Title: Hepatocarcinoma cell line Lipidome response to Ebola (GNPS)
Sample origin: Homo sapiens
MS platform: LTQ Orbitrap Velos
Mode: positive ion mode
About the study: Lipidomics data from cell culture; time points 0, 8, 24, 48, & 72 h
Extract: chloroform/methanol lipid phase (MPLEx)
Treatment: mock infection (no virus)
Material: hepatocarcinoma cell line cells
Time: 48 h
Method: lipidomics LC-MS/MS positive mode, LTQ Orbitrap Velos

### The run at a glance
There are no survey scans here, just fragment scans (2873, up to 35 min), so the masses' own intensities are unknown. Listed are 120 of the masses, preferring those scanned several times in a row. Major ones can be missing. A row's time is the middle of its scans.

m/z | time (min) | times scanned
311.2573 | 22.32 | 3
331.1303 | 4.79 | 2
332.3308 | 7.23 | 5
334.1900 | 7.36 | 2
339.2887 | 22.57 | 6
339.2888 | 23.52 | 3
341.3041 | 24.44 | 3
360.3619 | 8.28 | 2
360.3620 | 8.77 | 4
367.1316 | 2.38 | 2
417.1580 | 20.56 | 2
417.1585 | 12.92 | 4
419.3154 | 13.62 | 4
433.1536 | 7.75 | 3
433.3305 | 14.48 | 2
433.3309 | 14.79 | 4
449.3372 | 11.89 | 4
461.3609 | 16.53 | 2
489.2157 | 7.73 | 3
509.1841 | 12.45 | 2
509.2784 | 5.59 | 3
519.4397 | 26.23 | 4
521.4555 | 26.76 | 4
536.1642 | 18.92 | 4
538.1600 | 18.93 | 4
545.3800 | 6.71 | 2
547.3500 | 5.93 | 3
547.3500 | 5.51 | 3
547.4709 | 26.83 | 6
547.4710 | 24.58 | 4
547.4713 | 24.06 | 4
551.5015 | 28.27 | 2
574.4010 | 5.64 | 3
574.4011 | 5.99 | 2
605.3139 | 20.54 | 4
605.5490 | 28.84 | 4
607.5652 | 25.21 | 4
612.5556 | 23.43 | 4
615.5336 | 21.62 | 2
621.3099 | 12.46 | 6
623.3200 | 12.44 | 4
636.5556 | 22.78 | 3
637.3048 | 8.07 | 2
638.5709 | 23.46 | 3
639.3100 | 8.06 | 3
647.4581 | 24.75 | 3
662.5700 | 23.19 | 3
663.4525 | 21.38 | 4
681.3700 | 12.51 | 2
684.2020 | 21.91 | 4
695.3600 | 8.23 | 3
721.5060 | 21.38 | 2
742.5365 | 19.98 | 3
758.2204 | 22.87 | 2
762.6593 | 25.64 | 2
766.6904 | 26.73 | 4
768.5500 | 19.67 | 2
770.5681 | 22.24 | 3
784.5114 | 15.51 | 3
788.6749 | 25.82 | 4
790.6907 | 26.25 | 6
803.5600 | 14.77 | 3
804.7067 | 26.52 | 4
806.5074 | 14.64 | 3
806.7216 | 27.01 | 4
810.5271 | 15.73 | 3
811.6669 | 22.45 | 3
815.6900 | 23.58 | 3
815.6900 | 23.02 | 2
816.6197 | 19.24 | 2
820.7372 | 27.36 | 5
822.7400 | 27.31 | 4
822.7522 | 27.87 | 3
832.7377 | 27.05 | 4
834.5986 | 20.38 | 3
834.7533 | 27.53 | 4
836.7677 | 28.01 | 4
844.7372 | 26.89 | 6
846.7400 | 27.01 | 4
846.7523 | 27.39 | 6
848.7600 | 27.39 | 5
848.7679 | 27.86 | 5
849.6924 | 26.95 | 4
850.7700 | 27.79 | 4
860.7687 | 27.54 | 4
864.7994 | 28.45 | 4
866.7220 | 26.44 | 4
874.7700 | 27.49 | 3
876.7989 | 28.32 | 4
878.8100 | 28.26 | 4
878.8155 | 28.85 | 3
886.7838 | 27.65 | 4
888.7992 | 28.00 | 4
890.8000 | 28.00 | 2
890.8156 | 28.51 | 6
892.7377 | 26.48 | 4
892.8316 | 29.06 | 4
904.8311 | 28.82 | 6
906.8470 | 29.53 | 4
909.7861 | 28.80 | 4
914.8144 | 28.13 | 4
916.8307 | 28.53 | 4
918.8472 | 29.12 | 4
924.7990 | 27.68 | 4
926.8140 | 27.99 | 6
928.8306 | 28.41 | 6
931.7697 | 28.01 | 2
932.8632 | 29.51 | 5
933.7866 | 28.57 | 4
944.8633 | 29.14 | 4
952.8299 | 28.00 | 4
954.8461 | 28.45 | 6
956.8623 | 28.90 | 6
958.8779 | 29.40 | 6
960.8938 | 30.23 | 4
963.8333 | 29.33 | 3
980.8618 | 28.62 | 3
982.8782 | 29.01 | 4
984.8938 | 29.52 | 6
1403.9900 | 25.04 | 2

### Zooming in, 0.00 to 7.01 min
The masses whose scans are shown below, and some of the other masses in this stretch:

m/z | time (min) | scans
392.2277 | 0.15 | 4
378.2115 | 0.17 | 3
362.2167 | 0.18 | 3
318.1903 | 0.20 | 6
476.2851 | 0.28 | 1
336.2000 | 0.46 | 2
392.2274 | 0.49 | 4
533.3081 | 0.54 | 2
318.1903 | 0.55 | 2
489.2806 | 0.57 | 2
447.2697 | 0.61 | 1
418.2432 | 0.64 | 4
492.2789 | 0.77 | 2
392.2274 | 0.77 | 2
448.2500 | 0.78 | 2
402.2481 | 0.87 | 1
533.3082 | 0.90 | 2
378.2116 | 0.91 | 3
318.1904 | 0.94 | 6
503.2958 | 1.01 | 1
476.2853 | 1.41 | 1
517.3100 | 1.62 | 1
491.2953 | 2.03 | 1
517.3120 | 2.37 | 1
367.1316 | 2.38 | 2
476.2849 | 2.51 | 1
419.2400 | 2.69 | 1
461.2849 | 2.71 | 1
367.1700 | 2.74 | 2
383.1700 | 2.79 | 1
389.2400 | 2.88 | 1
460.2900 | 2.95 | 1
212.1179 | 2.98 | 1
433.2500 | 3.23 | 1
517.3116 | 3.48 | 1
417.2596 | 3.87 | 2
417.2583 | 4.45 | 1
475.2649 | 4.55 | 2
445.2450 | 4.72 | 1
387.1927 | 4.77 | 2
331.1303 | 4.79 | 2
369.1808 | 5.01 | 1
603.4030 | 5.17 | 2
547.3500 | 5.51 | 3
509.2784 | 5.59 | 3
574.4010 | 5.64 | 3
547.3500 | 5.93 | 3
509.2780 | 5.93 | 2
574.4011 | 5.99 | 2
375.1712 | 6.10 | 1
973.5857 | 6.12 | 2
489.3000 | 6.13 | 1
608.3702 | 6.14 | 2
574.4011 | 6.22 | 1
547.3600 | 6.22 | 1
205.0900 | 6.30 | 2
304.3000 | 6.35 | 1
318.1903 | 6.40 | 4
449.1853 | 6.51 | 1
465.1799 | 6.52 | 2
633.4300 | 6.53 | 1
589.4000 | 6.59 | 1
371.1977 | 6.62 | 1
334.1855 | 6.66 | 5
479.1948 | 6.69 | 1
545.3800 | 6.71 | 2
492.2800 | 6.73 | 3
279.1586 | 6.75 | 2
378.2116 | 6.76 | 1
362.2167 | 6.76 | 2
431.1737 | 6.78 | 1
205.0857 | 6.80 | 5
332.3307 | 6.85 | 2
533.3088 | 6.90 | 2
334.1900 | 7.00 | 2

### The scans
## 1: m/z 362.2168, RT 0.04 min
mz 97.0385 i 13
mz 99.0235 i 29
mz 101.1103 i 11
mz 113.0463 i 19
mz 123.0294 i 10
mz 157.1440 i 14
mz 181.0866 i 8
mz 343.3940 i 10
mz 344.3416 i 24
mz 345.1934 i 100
Unknown.

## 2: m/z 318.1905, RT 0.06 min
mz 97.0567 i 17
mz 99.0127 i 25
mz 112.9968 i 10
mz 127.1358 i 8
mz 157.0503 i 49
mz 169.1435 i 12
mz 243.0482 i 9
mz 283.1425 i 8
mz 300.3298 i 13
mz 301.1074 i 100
The ion is C15H28NO6+. A better scan would help confirm this. Some main peaks are unassigned, so the spectrum may be mixed.

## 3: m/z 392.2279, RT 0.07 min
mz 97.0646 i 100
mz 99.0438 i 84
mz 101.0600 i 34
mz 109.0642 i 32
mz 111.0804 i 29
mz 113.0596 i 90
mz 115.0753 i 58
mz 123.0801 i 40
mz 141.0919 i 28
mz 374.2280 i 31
Ion formula probably C18H34NO8+. (p = 0.64).
Annotated peaks: 141.0919 C8H13O2+ | 123.0801 C8H11O+ | 115.0753 C6H11O2+ | 113.0596 C6H9O2+ | 111.0804 C7H11O+ | 109.0642 C7H9O+ | 101.0600 C5H9O2+ | 99.0438 C5H7O2+ | 97.0646 C6H9O+

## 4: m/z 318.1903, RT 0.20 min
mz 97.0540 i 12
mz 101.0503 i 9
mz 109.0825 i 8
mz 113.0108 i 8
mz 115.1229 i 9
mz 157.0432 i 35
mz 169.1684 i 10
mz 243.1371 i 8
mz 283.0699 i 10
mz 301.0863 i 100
The ion is C15H28NO6+. A better scan would help confirm this. Some main peaks are unassigned, so the spectrum may be mixed.

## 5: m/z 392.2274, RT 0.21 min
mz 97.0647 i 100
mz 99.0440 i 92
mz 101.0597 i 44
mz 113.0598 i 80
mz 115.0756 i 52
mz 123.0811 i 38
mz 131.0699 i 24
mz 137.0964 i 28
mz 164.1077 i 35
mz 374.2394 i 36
Ion formula probably C18H34NO8+. This spectrum alone may not be enough to confirm it. (p = 0.58).
Annotated peaks: 164.1077 C10H14NO+ | 137.0964 C9H13O+ | 131.0699 C6H11O3+ | 123.0811 C8H11O+ | 115.0756 C6H11O2+ | 113.0598 C6H9O2+ | 101.0597 C5H9O2+ | 99.0440 C5H7O2+ | 97.0647 C6H9O+

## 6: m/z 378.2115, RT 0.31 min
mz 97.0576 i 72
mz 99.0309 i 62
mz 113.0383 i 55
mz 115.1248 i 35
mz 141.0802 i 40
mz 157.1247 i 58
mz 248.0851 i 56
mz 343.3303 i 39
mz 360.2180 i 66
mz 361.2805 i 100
Fragments with one fitting formula: 113.0383 C9H5+.

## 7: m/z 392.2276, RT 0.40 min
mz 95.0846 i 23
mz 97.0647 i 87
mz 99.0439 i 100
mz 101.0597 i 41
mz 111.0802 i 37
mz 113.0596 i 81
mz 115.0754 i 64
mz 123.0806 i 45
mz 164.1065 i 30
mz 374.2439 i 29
Ion formula probably C18H34NO8+. (p = 0.64).
Annotated peaks: 164.1065 C10H14NO+ | 123.0806 C8H11O+ | 115.0754 C6H11O2+ | 113.0596 C6H9O2+ | 111.0802 C7H11O+ | 101.0597 C5H9O2+ | 99.0439 C5H7O2+ | 97.0647 C6H9O+ | 95.0846 C7H11+

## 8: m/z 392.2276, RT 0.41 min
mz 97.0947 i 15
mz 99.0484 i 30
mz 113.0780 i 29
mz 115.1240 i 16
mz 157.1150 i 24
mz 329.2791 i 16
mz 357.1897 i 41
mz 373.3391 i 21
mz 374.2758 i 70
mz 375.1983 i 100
Not annotated.

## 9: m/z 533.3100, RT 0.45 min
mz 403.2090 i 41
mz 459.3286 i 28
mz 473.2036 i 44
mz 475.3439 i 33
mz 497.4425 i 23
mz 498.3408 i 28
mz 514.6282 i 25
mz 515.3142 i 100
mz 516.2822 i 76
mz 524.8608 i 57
Ion formula probably C30H45O8+. A better scan would help confirm this. Some main peaks are unassigned, so the spectrum may be mixed.

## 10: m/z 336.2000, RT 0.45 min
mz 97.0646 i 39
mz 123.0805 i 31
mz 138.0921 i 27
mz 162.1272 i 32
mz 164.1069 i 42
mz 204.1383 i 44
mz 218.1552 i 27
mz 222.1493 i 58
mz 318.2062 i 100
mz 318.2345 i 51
Fragments with one fitting formula: 164.1069 C10H14NO+, 162.1272 C11H16N+, 123.0805 C8H11O+, 97.0646 C6H9O+.

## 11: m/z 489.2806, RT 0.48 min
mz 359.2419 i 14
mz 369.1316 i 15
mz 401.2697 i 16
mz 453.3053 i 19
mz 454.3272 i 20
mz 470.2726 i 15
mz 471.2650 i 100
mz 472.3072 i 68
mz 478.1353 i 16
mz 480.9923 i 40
Mass differences fit HCl to 453.3053.

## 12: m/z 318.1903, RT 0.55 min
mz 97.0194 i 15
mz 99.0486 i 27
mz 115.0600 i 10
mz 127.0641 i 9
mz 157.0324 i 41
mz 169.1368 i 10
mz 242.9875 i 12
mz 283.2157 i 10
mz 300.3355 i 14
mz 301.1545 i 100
The ion is C15H28NO6+. A better scan would help confirm this. Some main peaks are unassigned, so the spectrum may be mixed.

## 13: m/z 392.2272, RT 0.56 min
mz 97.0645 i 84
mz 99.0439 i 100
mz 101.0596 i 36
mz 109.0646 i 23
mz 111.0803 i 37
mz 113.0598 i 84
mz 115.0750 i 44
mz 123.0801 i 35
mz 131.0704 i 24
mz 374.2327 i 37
Ion formula probably C18H34NO8+. (p = 0.64).
Annotated peaks: 131.0704 C6H11O3+ | 123.0801 C8H11O+ | 115.0750 C6H11O2+ | 113.0598 C6H9O2+ | 111.0803 C7H11O+ | 109.0646 C7H9O+ | 101.0596 C5H9O2+ | 99.0439 C5H7O2+ | 97.0645 C6H9O+

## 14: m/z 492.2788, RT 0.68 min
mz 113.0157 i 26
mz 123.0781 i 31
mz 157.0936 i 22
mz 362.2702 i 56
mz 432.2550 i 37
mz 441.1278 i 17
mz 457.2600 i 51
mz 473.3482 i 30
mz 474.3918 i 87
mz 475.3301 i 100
No annotation.

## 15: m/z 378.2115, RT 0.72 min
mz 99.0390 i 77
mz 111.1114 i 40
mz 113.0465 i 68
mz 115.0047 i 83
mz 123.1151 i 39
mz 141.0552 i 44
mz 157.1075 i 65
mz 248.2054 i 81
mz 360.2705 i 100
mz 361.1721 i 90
Fragments with one fitting formula: 141.0552 C7H9O3+.

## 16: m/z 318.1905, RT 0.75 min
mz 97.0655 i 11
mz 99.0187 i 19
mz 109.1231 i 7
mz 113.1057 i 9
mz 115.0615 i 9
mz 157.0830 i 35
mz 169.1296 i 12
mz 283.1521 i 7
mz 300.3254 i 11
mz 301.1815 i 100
The ion is C15H28NO6+. A better scan would help confirm this. Some main peaks are unassigned, so the spectrum may be mixed.

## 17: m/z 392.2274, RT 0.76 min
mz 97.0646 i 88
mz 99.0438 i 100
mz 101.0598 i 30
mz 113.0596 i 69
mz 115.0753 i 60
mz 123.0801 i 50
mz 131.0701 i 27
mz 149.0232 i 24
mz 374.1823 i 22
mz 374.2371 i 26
Ion formula probably C18H34NO8+. (p = 0.64).
Annotated peaks: 149.0232 C8H5O3+ | 131.0701 C6H11O3+ | 123.0801 C8H11O+ | 115.0753 C6H11O2+ | 113.0596 C6H9O2+ | 101.0598 C5H9O2+ | 99.0438 C5H7O2+ | 97.0646 C6H9O+

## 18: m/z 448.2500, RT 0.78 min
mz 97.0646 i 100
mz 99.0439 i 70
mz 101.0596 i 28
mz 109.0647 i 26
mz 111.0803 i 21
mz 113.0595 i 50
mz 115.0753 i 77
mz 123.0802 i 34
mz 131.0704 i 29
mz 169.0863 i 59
Formula candidates: C25H38NO4S+, score 0.38. Fragments with one fitting formula: 169.0863 C9H13O3+, 131.0704 C6H11O3+, 123.0802 C8H11O+, 115.0753 C6H11O2+, 113.0595 C6H9O2+, 111.0803 C7H11O+, 109.0647 C7H9O+, 101.0596 C5H9O2+, 99.0439 C5H7O2+, 97.0646 C6H9O+.

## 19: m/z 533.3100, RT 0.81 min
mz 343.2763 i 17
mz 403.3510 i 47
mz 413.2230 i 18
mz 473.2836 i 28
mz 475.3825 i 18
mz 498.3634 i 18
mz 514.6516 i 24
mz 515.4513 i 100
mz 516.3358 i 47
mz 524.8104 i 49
Ion formula probably C30H45O8+. Some main peaks are unassigned, so the spectrum may be mixed.

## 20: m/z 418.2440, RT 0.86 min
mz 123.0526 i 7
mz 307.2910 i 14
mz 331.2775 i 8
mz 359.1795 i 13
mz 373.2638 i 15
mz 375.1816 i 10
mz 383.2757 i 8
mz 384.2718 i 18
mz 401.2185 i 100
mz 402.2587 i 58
Ion formula probably C21H32N5O4+. Some main peaks are unassigned, so the spectrum may be mixed.

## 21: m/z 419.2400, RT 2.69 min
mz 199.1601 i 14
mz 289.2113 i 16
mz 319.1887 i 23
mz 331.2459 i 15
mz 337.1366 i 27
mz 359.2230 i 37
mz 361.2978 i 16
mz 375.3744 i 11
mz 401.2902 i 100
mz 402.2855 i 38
Ion formula probably C22H36NaO6+. Some main peaks are unassigned, so the spectrum may be mixed.

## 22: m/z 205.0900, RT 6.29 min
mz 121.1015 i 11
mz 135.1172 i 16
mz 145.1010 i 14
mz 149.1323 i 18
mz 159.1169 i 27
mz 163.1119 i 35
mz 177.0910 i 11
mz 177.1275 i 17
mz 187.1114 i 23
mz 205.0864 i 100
Fragments with one fitting formula: 145.1010 C11H13+.

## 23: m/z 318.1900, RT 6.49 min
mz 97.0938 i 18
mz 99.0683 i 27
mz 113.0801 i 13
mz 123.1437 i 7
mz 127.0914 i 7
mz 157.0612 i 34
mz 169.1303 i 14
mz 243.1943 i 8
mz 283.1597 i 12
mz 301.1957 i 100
The ion is C15H28NO6+. A better scan would help confirm this. Some main peaks are unassigned, so the spectrum may be mixed.

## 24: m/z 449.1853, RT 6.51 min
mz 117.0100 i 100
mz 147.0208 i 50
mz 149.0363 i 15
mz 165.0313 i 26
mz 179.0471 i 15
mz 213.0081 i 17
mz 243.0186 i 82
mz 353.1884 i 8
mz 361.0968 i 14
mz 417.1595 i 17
Ion formula probably C20H35O7P2+. (p = 0.58).
Annotated peaks: 417.1595 C19H31O6P2+ (loss of CH4O) | 361.0968 C15H23O6P2+ (loss of C5H12O) | 353.1884 C19H30O4P+ (loss of CH5O3P) | 243.0186 C6H13O6P2+ | 213.0081 C5H11O5P2+ | 179.0471 C6H12O4P+ | 165.0313 C5H10O4P+ | 149.0363 C5H10O3P+ | 147.0208 C5H8O3P+

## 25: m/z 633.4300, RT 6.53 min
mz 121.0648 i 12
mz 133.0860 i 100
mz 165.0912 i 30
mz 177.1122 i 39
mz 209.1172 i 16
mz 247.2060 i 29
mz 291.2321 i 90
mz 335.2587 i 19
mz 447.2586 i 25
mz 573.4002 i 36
Ion formula probably C32H61N2O10+. (p = 0.57).
Possible structures for C32H57NO10 [M+NH4]+ (probability): CCCCCCCCCc1ccc(OCCOCCOCCOCCOCCOCCOCCOCCOC(N)=O)cc1 (in silico) 0.18 | none of these 0.82
Annotated peaks: 573.4002 C31H57O9+ (loss of CH4N2O) | 447.2586 C22H39O9+ (loss of C10H22N2O) | 335.2587 C21H35O3+ | 291.2321 C19H31O2+ | 247.2060 C17H27O+ | 209.1172 C12H17O3+ | 177.1122 C8H17O4+ | 165.0912 C10H13O2+ | 133.0860 C6H13O3+ | 121.0648 C8H9O+

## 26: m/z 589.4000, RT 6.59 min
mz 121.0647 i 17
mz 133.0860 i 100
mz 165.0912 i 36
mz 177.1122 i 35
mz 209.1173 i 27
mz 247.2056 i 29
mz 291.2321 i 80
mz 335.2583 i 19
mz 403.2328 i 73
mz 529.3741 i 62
Fragments with one fitting formula: 165.0912 C10H13O2+, 133.0860 C6H13O3+, 121.0647 C8H9O+.

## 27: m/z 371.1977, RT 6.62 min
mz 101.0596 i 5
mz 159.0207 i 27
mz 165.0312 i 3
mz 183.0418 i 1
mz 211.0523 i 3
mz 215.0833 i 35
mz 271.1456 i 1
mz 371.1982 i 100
Reads as metal adduct ion. (p = 0.51)

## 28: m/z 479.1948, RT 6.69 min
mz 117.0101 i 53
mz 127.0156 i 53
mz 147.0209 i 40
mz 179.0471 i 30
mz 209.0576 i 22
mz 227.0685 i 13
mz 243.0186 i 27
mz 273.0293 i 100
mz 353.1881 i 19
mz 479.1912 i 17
C21H37O8P2+; most likely C21H36O8P2 as [M+H]+. No structure assigned. (p = 0.81).
Possible structures for C21H36O8P2 [M+H]+ (probability): COP(=O)(OC)OCC1(CO)COP(Oc2ccc(C(C)(C)C)cc2C(C)(C)C)OC1 (in silico) 0.13 | none of these 0.87
Annotated peaks: 479.1912 precursor | 353.1881 C19H30O4P+ (loss of C2H7O4P) | 273.0293 C7H15O7P2+ | 243.0186 C6H13O6P2+ | 209.0576 C7H14O5P+ | 179.0471 C6H12O4P+ | 147.0209 C5H8O3P+ | 127.0156 C2H8O4P+

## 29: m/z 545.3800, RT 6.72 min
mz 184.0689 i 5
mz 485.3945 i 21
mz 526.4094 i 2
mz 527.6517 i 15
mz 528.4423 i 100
Ion formula probably C28H53N2O8+. A better scan would help confirm this. Some main peaks are unassigned, so the spectrum may be mixed.

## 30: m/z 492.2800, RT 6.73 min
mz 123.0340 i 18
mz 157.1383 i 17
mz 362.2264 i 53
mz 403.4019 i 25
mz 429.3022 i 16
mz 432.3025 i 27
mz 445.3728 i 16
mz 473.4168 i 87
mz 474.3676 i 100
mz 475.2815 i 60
Ion formula probably C23H42NO10+. A better scan would help confirm this. Some main peaks are unassigned, so the spectrum may be mixed.

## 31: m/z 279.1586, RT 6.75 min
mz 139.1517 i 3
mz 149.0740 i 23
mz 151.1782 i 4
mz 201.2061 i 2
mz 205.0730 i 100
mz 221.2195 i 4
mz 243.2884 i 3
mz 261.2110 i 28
The ion is C16H23O4+. A better scan would help confirm this. Some main peaks are unassigned, so the spectrum may be mixed.

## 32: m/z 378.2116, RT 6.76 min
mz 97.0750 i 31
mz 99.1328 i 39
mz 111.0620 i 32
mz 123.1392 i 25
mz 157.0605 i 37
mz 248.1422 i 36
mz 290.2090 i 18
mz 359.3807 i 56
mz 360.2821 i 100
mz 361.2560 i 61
Ion formula probably C17H32NO8+. A better scan would help confirm this. Some main peaks are unassigned, so the spectrum may be mixed.

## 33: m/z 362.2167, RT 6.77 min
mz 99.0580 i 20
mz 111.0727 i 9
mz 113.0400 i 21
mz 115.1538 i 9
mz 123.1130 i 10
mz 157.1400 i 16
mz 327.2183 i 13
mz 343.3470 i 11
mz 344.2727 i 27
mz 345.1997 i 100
The ion is C17H32NO7+. A better scan would help confirm this. Some main peaks are unassigned, so the spectrum may be mixed.

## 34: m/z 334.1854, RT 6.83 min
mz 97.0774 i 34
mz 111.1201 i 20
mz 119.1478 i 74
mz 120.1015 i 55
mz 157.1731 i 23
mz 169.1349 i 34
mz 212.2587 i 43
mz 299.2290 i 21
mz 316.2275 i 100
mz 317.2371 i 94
Fragments with one fitting formula: 120.1015 C5H14NO2+.

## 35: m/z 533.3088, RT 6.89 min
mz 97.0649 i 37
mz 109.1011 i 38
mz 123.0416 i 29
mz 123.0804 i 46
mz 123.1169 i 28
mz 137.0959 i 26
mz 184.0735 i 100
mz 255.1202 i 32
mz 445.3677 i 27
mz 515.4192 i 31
Fragments with one fitting formula: 137.0959 C9H13O+, 123.1169 C9H15+, 123.0804 C8H11O+, 109.1011 C8H13+, 97.0649 C6H9O+.

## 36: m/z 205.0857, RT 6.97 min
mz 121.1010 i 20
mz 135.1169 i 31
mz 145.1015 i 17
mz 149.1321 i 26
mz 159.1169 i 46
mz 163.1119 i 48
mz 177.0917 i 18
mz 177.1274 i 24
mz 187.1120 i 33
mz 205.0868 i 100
Ion formula probably C12H13O3+. A better scan would help confirm this.

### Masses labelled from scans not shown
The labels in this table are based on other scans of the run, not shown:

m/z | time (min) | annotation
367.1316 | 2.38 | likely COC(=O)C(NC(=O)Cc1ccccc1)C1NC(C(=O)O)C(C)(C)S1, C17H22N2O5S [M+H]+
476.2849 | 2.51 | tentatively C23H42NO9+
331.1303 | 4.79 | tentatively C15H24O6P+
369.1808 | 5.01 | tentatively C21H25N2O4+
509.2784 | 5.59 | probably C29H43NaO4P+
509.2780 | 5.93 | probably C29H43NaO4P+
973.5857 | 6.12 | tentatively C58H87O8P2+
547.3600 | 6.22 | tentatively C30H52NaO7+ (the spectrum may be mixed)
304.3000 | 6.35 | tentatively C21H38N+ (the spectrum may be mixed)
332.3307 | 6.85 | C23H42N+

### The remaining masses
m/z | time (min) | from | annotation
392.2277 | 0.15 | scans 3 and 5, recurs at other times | tentatively C18H34NO8+ (perhaps background, or a peak's tail)
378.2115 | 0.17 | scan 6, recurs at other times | unassigned (perhaps background, or a peak's tail)
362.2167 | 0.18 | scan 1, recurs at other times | unassigned (perhaps background, or a peak's tail)
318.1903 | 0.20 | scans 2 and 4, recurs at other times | probably C15H28NO6+ (the spectrum may be mixed) (perhaps background, or a peak's tail)
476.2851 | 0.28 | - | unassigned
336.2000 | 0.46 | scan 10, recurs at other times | unassigned (perhaps background, or a peak's tail)
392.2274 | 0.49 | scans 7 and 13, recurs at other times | tentatively C18H34NO8+ (perhaps background, or a peak's tail)
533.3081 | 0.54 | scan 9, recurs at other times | tentatively C30H45O8+ (the spectrum may be mixed) (perhaps background, or a peak's tail)
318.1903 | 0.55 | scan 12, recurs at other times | probably C15H28NO6+ (the spectrum may be mixed) (perhaps background, or a peak's tail)
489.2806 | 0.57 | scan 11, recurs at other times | unassigned (perhaps background, or a peak's tail)
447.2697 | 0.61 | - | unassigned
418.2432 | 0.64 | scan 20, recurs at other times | tentatively C21H32N5O4+ (the spectrum may be mixed) (perhaps background, or a peak's tail)
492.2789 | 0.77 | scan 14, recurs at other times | unassigned (perhaps background, or a peak's tail)
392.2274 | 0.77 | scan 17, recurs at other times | tentatively C18H34NO8+ (perhaps background, or a peak's tail)
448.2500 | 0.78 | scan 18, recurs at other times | unassigned (perhaps background, or a peak's tail)
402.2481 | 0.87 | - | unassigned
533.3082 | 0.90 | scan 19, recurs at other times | tentatively C30H45O8+ (the spectrum may be mixed) (perhaps background, or a peak's tail)
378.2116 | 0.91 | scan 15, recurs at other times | unassigned (perhaps background, or a peak's tail)
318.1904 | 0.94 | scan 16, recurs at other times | probably C15H28NO6+ (the spectrum may be mixed) (perhaps background, or a peak's tail)
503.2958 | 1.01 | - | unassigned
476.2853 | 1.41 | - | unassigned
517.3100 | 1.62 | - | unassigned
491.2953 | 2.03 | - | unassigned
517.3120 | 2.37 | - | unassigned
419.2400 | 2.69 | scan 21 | tentatively C22H36NaO6+ (the spectrum may be mixed)
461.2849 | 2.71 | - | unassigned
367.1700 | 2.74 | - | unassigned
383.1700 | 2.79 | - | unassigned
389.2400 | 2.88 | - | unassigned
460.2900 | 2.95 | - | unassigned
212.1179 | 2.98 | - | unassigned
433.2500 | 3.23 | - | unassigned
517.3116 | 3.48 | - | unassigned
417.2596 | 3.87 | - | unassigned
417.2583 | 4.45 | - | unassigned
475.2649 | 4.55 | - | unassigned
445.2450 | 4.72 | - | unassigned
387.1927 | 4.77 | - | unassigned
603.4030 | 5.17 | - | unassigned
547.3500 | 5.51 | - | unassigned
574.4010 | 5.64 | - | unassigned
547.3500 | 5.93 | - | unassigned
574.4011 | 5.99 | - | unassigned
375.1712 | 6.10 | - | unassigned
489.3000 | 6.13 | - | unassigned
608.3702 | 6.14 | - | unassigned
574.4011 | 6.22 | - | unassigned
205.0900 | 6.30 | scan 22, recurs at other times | unassigned (perhaps background, or a peak's tail)
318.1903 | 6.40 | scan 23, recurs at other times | probably C15H28NO6+ (the spectrum may be mixed) (perhaps background, or a peak's tail)
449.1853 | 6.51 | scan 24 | tentatively C20H35O7P2+
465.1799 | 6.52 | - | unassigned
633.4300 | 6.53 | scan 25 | tentatively C32H61N2O10+
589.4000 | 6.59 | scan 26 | unassigned
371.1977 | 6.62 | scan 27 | probably a metal adduct ion
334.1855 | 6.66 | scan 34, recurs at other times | unassigned (perhaps background, or a peak's tail)
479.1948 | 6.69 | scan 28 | probably C21H36O8P2 [M+H]+
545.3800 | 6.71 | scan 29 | tentatively C28H53N2O8+ (the spectrum may be mixed)
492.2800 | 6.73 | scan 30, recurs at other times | tentatively C23H42NO10+ (the spectrum may be mixed) (perhaps background, or a peak's tail)
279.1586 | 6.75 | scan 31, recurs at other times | probably C16H23O4+ (the spectrum may be mixed) (perhaps background, or a peak's tail)
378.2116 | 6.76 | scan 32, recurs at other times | tentatively C17H32NO8+ (the spectrum may be mixed) (perhaps background, or a peak's tail)
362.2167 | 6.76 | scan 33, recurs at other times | probably C17H32NO7+ (the spectrum may be mixed) (perhaps background, or a peak's tail)
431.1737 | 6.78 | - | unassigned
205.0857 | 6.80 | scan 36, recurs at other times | tentatively C12H13O3+ (perhaps background, or a peak's tail)
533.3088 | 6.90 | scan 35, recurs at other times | unassigned (perhaps background, or a peak's tail)
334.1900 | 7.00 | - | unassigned